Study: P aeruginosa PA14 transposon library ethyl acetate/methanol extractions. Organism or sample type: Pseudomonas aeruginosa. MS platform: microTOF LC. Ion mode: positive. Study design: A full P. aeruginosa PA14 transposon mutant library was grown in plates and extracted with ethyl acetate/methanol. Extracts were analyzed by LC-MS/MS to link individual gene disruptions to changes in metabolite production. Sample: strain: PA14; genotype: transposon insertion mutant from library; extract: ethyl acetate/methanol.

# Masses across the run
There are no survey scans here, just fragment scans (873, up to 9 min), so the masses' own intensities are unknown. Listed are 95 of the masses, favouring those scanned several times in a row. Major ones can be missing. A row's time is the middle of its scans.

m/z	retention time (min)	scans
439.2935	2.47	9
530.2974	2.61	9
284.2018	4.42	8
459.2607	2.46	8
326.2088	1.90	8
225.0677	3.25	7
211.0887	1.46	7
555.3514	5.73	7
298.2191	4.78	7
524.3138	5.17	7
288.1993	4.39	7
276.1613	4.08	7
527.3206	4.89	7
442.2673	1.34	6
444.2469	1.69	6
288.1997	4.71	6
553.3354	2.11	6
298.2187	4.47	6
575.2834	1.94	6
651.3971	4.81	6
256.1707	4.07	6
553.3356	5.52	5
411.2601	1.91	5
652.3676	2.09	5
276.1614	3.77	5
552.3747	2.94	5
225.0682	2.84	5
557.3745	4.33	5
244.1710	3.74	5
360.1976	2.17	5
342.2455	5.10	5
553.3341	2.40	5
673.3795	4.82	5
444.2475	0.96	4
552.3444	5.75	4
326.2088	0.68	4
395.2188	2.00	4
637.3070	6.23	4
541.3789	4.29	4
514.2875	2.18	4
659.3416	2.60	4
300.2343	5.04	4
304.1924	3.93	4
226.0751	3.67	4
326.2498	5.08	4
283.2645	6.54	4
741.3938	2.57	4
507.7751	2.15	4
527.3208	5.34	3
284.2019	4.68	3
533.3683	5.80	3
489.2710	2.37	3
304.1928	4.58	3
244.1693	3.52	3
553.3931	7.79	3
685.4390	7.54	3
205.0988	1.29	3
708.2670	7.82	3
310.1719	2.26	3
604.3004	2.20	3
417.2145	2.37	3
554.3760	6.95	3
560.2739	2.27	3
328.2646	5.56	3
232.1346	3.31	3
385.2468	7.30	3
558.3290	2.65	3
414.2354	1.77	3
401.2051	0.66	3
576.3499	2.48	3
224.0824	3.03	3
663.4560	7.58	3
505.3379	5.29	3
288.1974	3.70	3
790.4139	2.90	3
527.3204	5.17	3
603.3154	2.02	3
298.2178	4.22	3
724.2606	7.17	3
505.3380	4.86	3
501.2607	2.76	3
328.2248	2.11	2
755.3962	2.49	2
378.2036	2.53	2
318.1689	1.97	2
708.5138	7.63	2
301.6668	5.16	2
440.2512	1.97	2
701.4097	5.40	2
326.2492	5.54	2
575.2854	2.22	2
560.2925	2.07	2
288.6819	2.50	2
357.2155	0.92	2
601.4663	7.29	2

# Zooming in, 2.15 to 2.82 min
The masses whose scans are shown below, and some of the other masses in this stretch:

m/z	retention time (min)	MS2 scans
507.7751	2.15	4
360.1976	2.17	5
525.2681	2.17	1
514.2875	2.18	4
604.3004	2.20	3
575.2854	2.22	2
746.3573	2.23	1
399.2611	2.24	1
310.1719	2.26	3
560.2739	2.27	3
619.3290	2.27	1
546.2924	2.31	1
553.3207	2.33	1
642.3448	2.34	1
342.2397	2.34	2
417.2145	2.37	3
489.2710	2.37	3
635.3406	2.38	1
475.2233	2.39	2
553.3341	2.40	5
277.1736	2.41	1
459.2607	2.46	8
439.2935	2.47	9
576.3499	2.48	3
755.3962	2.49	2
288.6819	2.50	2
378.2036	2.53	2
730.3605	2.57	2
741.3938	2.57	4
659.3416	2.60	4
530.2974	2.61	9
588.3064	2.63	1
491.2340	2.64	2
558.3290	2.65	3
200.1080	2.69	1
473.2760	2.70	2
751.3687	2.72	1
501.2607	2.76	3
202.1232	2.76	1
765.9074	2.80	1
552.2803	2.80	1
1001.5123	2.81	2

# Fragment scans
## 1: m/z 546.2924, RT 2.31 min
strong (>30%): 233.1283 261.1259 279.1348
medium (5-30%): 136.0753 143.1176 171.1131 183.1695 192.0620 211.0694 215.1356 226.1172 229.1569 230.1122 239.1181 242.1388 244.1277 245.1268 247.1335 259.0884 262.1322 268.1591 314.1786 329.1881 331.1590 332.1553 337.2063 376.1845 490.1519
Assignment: [M+H]+ of C27H39N5O7; a weak lead is CC(N)C(=O)NC(C(=O)N1CCCC1C(=O)NC(Cc1ccc(O)cc1)C(=O)N1CCCC1C(=O)O)C(C)C or something close to it. Estimated probability 0.56. Likely class: Polypeptides. This scan alone may not settle the call.
Annotated peaks:
  m/z 136.0753 C8H10NO+
  m/z 143.1176 C7H15N2O+
  m/z 171.1131 C8H15N2O2+
  m/z 192.0620 C5H10N3O5+
  m/z 233.1283 C13H17N2O2+
  m/z 239.1181 C15H15N2O+
  m/z 247.1335 C15H19O3+
  m/z 259.0884 C17H11N2O+
  m/z 268.1591 C8H22N5O5+
  m/z 331.1590 C13H23N4O6+
  m/z 332.1553 C12H22N5O6+
  m/z 337.2063 C13H29N4O6+

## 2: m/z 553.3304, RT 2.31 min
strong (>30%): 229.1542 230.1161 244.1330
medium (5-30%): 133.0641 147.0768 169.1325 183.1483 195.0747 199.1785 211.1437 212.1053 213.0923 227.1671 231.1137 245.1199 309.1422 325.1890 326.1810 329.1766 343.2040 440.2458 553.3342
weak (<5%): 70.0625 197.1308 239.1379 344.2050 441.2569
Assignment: C26H45N6O7+; most likely C26H44N6O7 as [M+H]+. No structure assigned. This scan alone may not settle the call. Estimated probability 0.86.
Annotated peaks:
  m/z 133.0641 C9H9O+
  m/z 147.0768 C5H11N2O3+
  m/z 169.1325 C9H17N2O+
  m/z 183.1483 C10H19N2O+
  m/z 211.1437 C11H19N2O2+
  m/z 229.1542 C11H21N2O3+
  m/z 231.1137 C13H15N2O2+
  m/z 239.1379 C12H19N2O3+
  m/z 244.1330 C15H18NO2+
  m/z 325.1890 C15H25N4O4+
  m/z 326.1810 C14H24N5O4+
  m/z 440.2458 C20H34N5O6+
  m/z 553.3342 precursor

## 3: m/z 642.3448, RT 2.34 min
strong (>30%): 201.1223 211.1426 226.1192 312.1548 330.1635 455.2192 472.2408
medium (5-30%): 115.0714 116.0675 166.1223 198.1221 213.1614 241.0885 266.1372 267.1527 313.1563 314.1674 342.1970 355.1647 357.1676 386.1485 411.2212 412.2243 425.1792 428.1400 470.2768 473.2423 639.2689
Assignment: Ion formula probably C28H48N7O10+. This scan alone may not settle the call. Estimated probability 0.76.
Annotated peaks:
  m/z 166.1223 C10H16NO+
  m/z 201.1223 C9H17N2O3+
  m/z 226.1192 C10H16N3O3+
  m/z 267.1527 C10H23N2O6+
  m/z 355.1647 C15H23N4O6+
  m/z 428.1400 C16H22N5O9+
  m/z 455.2192 C25H31N2O6+

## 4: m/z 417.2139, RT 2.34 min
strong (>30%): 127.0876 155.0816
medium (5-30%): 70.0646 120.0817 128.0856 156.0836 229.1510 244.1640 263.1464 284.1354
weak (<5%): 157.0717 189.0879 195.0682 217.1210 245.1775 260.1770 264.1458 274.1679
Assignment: Ion formula probably C21H29N4O5+. Estimated probability 0.58.
Structure candidates for C21H28N4O5 [M+H]+, most likely first:
  NCC(=O)N1CCCC1C(=O)NC(Cc1ccccc1)C(=O)N1CCCC1C(=O)O (in silico), p=0.11
  something else, p=0.89
Annotated peaks:
  m/z 70.0646 C4H8N+
  m/z 120.0817 C8H10N+
  m/z 127.0876 C6H11N2O+
  m/z 155.0816 C7H11N2O2+
  m/z 157.0717 C5H9N4O2+
  m/z 189.0879 C7H13N2O4+
  m/z 217.1210 C14H17O2+
  m/z 244.1640 C11H22N3O3+
  m/z 260.1770 C15H22N3O+

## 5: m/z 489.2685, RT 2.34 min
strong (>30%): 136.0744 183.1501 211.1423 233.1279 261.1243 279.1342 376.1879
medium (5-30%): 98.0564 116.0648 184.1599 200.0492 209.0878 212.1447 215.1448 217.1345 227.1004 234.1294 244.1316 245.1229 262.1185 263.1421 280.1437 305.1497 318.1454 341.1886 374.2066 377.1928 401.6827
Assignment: [M+H]+ of C25H36N4O6; a weak lead is CC(C)CC(N)C(=O)N1CCCC1C(=O)NC(Cc1ccc(O)cc1)C(=O)N1CCCC1C(=O)O or something close to it. Estimated probability 0.52. Likely class: Polypeptides.
Structure candidates for C25H36N4O6 [M+H]+, most likely first:
  CC(C)CC(N)C(=O)N1CCCC1C(=O)NC(Cc1ccc(O)cc1)C(=O)N1CCCC1C(=O)O, p=0.38
  CCC(C)C(N)C(=O)N1CCCC1C(=O)NC(Cc1ccc(O)cc1)C(=O)N1CCCC1C(=O)O (in silico), p=0.06
  something else, p=0.56
Annotated peaks:
  m/z 183.1501 C10H19N2O+
  m/z 209.0878 C5H13N4O5+
  m/z 215.1448 C15H19O+
  m/z 217.1345 C13H17N2O+
  m/z 233.1279 C13H17N2O2+
  m/z 245.1229 C9H17N4O4+
  m/z 262.1185 C13H16N3O3+
  m/z 263.1421 C19H19O+
  m/z 279.1342 C14H19N2O4+
  m/z 280.1437 C17H18N3O+
  m/z 305.1497 C16H21N2O4+
  m/z 318.1454 C16H20N3O4+
  m/z 374.2066 C20H28N3O4+

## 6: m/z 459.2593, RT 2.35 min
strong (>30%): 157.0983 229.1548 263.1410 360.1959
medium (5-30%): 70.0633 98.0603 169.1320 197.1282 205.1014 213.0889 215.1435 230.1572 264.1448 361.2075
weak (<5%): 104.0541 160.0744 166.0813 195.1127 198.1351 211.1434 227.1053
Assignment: Ion formula probably C24H35N4O5+. This scan alone may not settle the call. Estimated probability 0.75.
Structure candidates for C24H34N4O5 [M+H]+, most likely first:
  CC(C)C(N)C(=O)N1CCCC1C(=O)N1CCCC1C(=O)NC(Cc1ccccc1)C(=O)O (in silico), p=0.06
  CC(C)C(NC(=O)C1CCCN1)C(=O)N1CCCC1C(=O)NC(Cc1ccccc1)C(=O)O (in silico), p=0.04
  something else, p=0.90
Annotated peaks:
  m/z 70.0633 C4H8N+
  m/z 98.0603 C5H8NO+
  m/z 157.0983 C7H13N2O2+
  m/z 166.0813 C4H12N3O4+
  m/z 169.1320 C9H17N2O+
  m/z 195.1127 C10H15N2O2+
  m/z 197.1282 C10H17N2O2+
  m/z 205.1014 C16H13+
  m/z 211.1434 C11H19N2O2+
  m/z 215.1435 C15H19O+
  m/z 227.1053 C15H15O2+
  m/z 229.1548 C11H21N2O3+

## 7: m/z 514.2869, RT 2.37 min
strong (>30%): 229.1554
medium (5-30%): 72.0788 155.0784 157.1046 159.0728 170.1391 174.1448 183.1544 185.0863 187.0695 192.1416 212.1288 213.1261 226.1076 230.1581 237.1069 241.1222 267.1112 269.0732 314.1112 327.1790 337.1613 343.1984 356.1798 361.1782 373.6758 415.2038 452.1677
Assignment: C23H40N5O8+; most likely C23H39N5O8 as [M+H]+. No structure assigned. This scan alone may not settle the call. Estimated probability 0.82.
Annotated peaks:
  m/z 170.1391 C7H16N5+
  m/z 212.1288 C11H18NO3+
  m/z 213.1261 C15H17O+
  m/z 229.1554 C11H21N2O3+
  m/z 237.1069 C8H17N2O6+
  m/z 241.1222 C16H17O2+
  m/z 314.1112 C11H16N5O6+
  m/z 415.2038 C19H31N2O8+

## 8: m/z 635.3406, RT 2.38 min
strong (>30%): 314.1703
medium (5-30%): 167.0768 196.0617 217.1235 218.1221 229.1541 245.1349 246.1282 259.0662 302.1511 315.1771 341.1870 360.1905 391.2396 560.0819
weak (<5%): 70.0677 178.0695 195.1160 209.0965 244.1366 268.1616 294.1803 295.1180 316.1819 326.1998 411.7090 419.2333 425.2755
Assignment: Ion formula probably C30H47N6O9+. This scan alone may not settle the call. Estimated probability 0.71.
Annotated peaks:
  m/z 195.1160 C15H15+
  m/z 209.0965 C15H13O+
  m/z 217.1235 C14H17O2+
  m/z 229.1541 C11H21N2O3+
  m/z 246.1282 C18H16N+
  m/z 268.1616 C8H22N5O5+
  m/z 419.2333 C21H31N4O5+

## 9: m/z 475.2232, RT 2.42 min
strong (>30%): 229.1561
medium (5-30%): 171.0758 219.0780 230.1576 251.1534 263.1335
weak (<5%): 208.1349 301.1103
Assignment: C20H35N4O7S+; most likely C20H34N4O7S as [M+H]+. No structure assigned. This scan alone may not settle the call. Estimated probability 0.92.
Structure candidates for C20H34N4O7S [M+H]+, most likely first:
  CCC(C)C(NC(=O)C1CCCN1C(=O)C(CCSC)NC(=O)C(N)CC(=O)O)C(=O)O (in silico), p=0.08
  CSCCC(NC(=O)C(N)CC(=O)O)C(=O)N1CCCC1C(=O)NC(CC(C)C)C(=O)O (in silico), p=0.03
  something else, p=0.89
Annotated peaks:
  m/z 171.0758 C7H11N2O3+

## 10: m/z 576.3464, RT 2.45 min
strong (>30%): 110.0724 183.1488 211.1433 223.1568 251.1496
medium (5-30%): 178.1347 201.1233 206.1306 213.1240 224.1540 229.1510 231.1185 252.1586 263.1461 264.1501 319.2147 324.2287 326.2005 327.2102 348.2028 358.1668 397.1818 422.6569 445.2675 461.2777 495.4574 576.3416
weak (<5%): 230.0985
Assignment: C28H46N7O6+; most likely C28H45N7O6 as [M+H]+. No structure assigned. This scan alone may not settle the call. Estimated probability 0.75.
Structure candidates for C28H45N7O6 [M+H]+, most likely first:
  CC(C)CC(NC(=O)C1CCCN1C(=O)C(CC(C)C)NC(=O)C(N)Cc1cnc[nH]1)C(=O)N1CCCC1C(=O)O, p=0.28
  CCC(C)C(NC(=O)C1CCCN1C(=O)C(NC(=O)C(N)Cc1cnc[nH]1)C(C)CC)C(=O)N1CCCC1C(=O)O (in silico), p=0.03
  something else, p=0.69
Annotated peaks:
  m/z 110.0724 C5H8N3+
  m/z 178.1347 C10H16N3+
  m/z 183.1488 C10H19N2O+
  m/z 201.1233 C9H17N2O3+
  m/z 211.1433 C11H19N2O2+
  m/z 213.1240 C10H17N2O3+
  m/z 264.1501 C17H18N3+
  m/z 358.1668 C20H24NO5+
  m/z 397.1818 C16H25N6O6+
  m/z 461.2777 C24H37N4O5+

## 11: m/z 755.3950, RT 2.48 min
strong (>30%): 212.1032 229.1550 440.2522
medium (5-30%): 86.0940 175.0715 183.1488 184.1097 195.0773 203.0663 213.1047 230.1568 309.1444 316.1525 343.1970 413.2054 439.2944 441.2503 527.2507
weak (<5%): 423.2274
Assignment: C33H55N8O12+; most likely C33H54N8O12 as [M+H]+. No structure assigned. Estimated probability 0.88.
Annotated peaks:
  m/z 183.1488 C10H19N2O+
  m/z 195.0773 C9H11N2O3+
  m/z 212.1032 C9H14N3O3+
  m/z 229.1550 C11H21N2O3+

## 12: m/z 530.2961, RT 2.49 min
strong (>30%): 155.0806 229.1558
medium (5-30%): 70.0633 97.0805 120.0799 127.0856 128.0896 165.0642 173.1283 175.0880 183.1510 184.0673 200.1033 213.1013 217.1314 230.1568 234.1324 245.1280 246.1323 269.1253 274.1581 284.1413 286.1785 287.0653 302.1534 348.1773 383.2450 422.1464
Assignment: [M+H]+ of C27H39N5O6; a weak lead is CCC(C)C(NC(=O)C1CCCN1C(=O)CNC(=O)C1CCCN1C(=O)C(N)Cc1ccccc1)C(=O)O or something close to it. This scan alone may not settle the call. Estimated probability 0.51.
Structure candidates for C27H39N5O6 [M+H]+, most likely first:
  CCC(C)C(NC(=O)C1CCCN1C(=O)CNC(=O)C1CCCN1C(=O)C(N)Cc1ccccc1)C(=O)O, p=0.29
  CC(C)CC(NC(=O)C1CCCN1C(=O)CNC(=O)C1CCCN1C(=O)C(N)Cc1ccccc1)C(=O)O (in silico), p=0.07
  CCC(C)C(NC(=O)C1CCCN1C(=O)C(Cc1ccccc1)NC(=O)C1CCCN1C(=O)CN)C(=O)O, p=0.03
  something else, p=0.61
Annotated peaks:
  m/z 70.0633 C4H8N+
  m/z 120.0799 C8H10N+
  m/z 127.0856 C6H11N2O+
  m/z 155.0806 C7H11N2O2+
  m/z 173.1283 C8H17N2O2+
  m/z 175.0880 C10H11N2O+
  m/z 183.1510 C10H19N2O+
  m/z 200.1033 C8H14N3O3+
  m/z 213.1013 C13H13N2O+
  m/z 229.1558 C11H21N2O3+
  m/z 245.1280 C14H17N2O2+
  m/z 287.0653 C14H11N2O5+
  m/z 302.1534 C16H20N3O3+
  m/z 348.1773 C19H26NO5+

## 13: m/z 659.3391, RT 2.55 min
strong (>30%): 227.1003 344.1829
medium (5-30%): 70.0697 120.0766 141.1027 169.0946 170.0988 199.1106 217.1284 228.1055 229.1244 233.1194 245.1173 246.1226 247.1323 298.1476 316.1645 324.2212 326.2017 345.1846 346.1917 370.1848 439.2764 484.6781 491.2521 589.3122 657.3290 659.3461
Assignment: C32H47N6O9+; most likely C32H46N6O9 as [M+H]+. No structure assigned. Estimated probability 0.92. Likely class: Carboxylic acids and derivatives. This scan alone may not settle the call.
Structure candidates for C32H46N6O9 [M+H]+, most likely first:
  CC(N)C(=O)N1CCCC1C(=O)NC(Cc1ccccc1)C(=O)N1CCCC1C(=O)NC(CCC(=O)O)C(=O)NC(C(=O)O)C(C)C (in silico), p=0.20
  something else, p=0.80
Annotated peaks:
  m/z 120.0766 C3H10N3O2+
  m/z 141.1027 C7H13N2O+
  m/z 199.1106 C14H15O+
  m/z 217.1284 C8H17N4O3+
  m/z 326.2017 C11H28N5O6+
  m/z 659.3461 precursor

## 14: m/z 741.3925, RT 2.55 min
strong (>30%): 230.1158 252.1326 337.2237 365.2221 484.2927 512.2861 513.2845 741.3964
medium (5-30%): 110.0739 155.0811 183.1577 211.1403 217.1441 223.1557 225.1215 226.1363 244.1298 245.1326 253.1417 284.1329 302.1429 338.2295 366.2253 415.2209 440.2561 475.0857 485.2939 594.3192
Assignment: Ion formula probably C36H53N8O9+. Estimated probability 0.65.
Structure candidates for C36H52N8O9 [M+H]+, most likely first:
  CCC(C)C(NC(=O)C1CCCN1C(=O)CNC(=O)C1CCCN1C(=O)C(N)Cc1ccccc1)C(=O)N1CCCC1C(=O)NC(CC(N)=O)C(=O)O, p=0.31
  something else, p=0.69
Annotated peaks:
  m/z 155.0811 C7H11N2O2+
  m/z 226.1363 C14H16N3+
  m/z 741.3964 precursor

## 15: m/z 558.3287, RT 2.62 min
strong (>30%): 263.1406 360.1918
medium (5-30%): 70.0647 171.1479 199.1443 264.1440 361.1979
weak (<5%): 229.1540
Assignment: Likely CC(C)C(N)C(=O)NC(C(=O)N1CCCC1C(=O)N1CCCC1C(=O)NC(Cc1ccccc1)C(=O)O)C(C)C or a close isomer (C29H43N5O6, [M+H]+). Estimated probability 0.78. Likely class: Polypeptides.
Annotated peaks:
  m/z 70.0647 C4H8N+
  m/z 199.1443 C10H19N2O2+
  m/z 229.1540 C11H21N2O3+

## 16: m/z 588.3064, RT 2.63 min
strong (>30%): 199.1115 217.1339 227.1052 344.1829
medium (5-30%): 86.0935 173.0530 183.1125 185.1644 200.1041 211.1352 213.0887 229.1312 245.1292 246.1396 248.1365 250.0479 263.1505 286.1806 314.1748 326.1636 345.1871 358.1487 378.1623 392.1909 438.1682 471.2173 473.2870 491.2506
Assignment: C29H42N5O8+; most likely C29H41N5O8 as [M+H]+. No structure assigned. This scan alone may not settle the call. Estimated probability 0.78.
Annotated peaks:
  m/z 183.1125 C9H15N2O2+
  m/z 185.1644 C10H21N2O+
  m/z 199.1115 C14H15O+
  m/z 200.1041 C8H14N3O3+
  m/z 217.1339 C13H17N2O+
  m/z 245.1292 C14H17N2O2+
  m/z 286.1806 C18H24NO2+
  m/z 314.1748 C19H24NO3+
  m/z 392.1909 C18H26N5O5+
  m/z 471.2173 C25H31N2O7+
  m/z 491.2506 C24H35N4O7+

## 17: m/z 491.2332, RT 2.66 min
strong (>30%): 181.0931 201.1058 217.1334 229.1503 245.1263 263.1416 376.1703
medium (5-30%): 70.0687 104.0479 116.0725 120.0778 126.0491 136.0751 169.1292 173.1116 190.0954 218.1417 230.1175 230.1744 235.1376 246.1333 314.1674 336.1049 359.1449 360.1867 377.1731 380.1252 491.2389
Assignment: Ion formula probably C24H35N4O5S+. Estimated probability 0.58.
Structure candidates for C24H34N4O5S [M+H]+, most likely first:
  CSCCC(N)C(=O)N1CCCC1C(=O)NC(Cc1ccccc1)C(=O)N1CCCC1C(=O)O (in silico), p=0.11
  something else, p=0.89
Annotated peaks:
  m/z 104.0479 C7H6N+
  m/z 116.0725 C5H10NO2+
  m/z 120.0778 C3H10N3O2+
  m/z 136.0751 C8H10NO+
  m/z 173.1116 C8H17N2S+
  m/z 181.0931 C4H13N4O4+
  m/z 201.1058 C9H17N2OS+
  m/z 217.1334 C13H17N2O+
  m/z 229.1503 C10H21N4S+
  m/z 230.1175 C14H16NO2+
  m/z 230.1744 C12H24NO3+
  m/z 336.1049 C15H18N3O4S+
  m/z 376.1703 C19H26N3O3S+
  m/z 380.1252 C17H22N3O5S+

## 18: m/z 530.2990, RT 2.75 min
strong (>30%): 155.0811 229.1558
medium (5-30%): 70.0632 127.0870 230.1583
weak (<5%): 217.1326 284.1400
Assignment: C27H40N5O6+; most likely C27H39N5O6 as [M+H]+. No structure assigned. Estimated probability 0.99. Likely class: Polypeptides.
Structure candidates for C27H39N5O6 [M+H]+, most likely first:
  CCC(C)C(NC(=O)C1CCCN1C(=O)C(Cc1ccccc1)NC(=O)C1CCCN1C(=O)CN)C(=O)O, p=0.49
  CC(C)CC(NC(=O)C1CCCN1C(=O)C(Cc1ccccc1)NC(=O)C1CCCN1C(=O)CN)C(=O)O, p=0.21
  something else, p=0.30
Annotated peaks:
  m/z 70.0632 C4H8N+
  m/z 127.0870 C6H11N2O+
  m/z 155.0811 C7H11N2O2+
  m/z 217.1326 C13H17N2O+
  m/z 229.1558 C11H21N2O3+

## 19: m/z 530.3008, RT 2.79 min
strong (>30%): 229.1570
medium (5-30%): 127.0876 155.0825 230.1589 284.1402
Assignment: C27H40N5O6+; most likely C27H39N5O6 as [M+H]+. No structure assigned. Estimated probability 0.99. Likely class: Polypeptides.
Structure candidates for C27H39N5O6 [M+H]+, most likely first:
  CCC(C)C(NC(=O)C1CCCN1C(=O)C(Cc1ccccc1)NC(=O)C1CCCN1C(=O)CN)C(=O)O, p=0.49
  CC(C)CC(NC(=O)C1CCCN1C(=O)C(Cc1ccccc1)NC(=O)C1CCCN1C(=O)CN)C(=O)O, p=0.21
  something else, p=0.30
Annotated peaks:
  m/z 127.0876 C6H11N2O+
  m/z 155.0825 C7H11N2O2+

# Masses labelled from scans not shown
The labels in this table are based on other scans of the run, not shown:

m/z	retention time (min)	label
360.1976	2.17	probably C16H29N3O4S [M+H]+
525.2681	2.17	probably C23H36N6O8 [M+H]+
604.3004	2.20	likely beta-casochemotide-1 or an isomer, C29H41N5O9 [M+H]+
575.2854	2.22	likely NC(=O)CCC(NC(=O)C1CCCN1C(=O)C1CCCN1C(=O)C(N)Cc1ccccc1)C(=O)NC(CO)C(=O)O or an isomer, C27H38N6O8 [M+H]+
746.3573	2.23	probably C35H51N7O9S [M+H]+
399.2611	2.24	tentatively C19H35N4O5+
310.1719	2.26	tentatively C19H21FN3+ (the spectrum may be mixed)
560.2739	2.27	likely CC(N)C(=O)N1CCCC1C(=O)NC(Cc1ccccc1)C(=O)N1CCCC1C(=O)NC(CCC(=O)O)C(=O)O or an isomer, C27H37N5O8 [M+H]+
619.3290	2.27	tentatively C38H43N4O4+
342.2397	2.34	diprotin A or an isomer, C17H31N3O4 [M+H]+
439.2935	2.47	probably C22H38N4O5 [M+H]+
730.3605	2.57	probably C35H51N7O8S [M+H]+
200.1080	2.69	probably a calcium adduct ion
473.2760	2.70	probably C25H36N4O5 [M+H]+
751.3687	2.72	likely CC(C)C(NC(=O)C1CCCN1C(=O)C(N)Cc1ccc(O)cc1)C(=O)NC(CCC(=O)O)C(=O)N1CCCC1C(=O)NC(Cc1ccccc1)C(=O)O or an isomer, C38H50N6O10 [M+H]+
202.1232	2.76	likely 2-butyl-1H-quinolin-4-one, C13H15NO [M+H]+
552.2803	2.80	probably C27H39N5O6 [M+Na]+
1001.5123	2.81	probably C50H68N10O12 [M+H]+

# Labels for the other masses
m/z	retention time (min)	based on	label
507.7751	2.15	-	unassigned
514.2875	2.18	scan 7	probably C23H39N5O8 [M+H]+
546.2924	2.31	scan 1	tentatively CC(N)C(=O)NC(C(=O)N1CCCC1C(=O)NC(Cc1ccc(O)cc1)C(=O)N1CCCC1C(=O)O)C(C)C or an isomer, C27H39N5O7 [M+H]+
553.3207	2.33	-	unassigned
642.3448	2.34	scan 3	tentatively C28H48N7O10+
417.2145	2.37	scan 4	tentatively C21H29N4O5+
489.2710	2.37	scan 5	tentatively CC(C)CC(N)C(=O)N1CCCC1C(=O)NC(Cc1ccc(O)cc1)C(=O)N1CCCC1C(=O)O or an isomer, C25H36N4O6 [M+H]+
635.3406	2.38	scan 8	tentatively C30H47N6O9+
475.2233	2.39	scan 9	probably C20H34N4O7S [M+H]+
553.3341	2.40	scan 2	probably C26H44N6O7 [M+H]+
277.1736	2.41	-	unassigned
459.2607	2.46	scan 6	tentatively C24H35N4O5+
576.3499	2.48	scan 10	probably C28H45N7O6 [M+H]+
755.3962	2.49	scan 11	probably C33H54N8O12 [M+H]+
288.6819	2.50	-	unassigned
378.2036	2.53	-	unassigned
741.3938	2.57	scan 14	tentatively C36H53N8O9+
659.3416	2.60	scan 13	probably C32H46N6O9 [M+H]+
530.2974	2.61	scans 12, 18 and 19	tentatively CCC(C)C(NC(=O)C1CCCN1C(=O)CNC(=O)C1CCCN1C(=O)C(N)Cc1ccccc1)C(=O)O or an isomer, C27H39N5O6 [M+H]+
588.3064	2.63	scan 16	probably C29H41N5O8 [M+H]+
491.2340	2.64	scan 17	tentatively C24H35N4O5S+
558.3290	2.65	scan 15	likely CC(C)C(N)C(=O)NC(C(=O)N1CCCC1C(=O)N1CCCC1C(=O)NC(Cc1ccccc1)C(=O)O)C(C)C or an isomer, C29H43N5O6 [M+H]+
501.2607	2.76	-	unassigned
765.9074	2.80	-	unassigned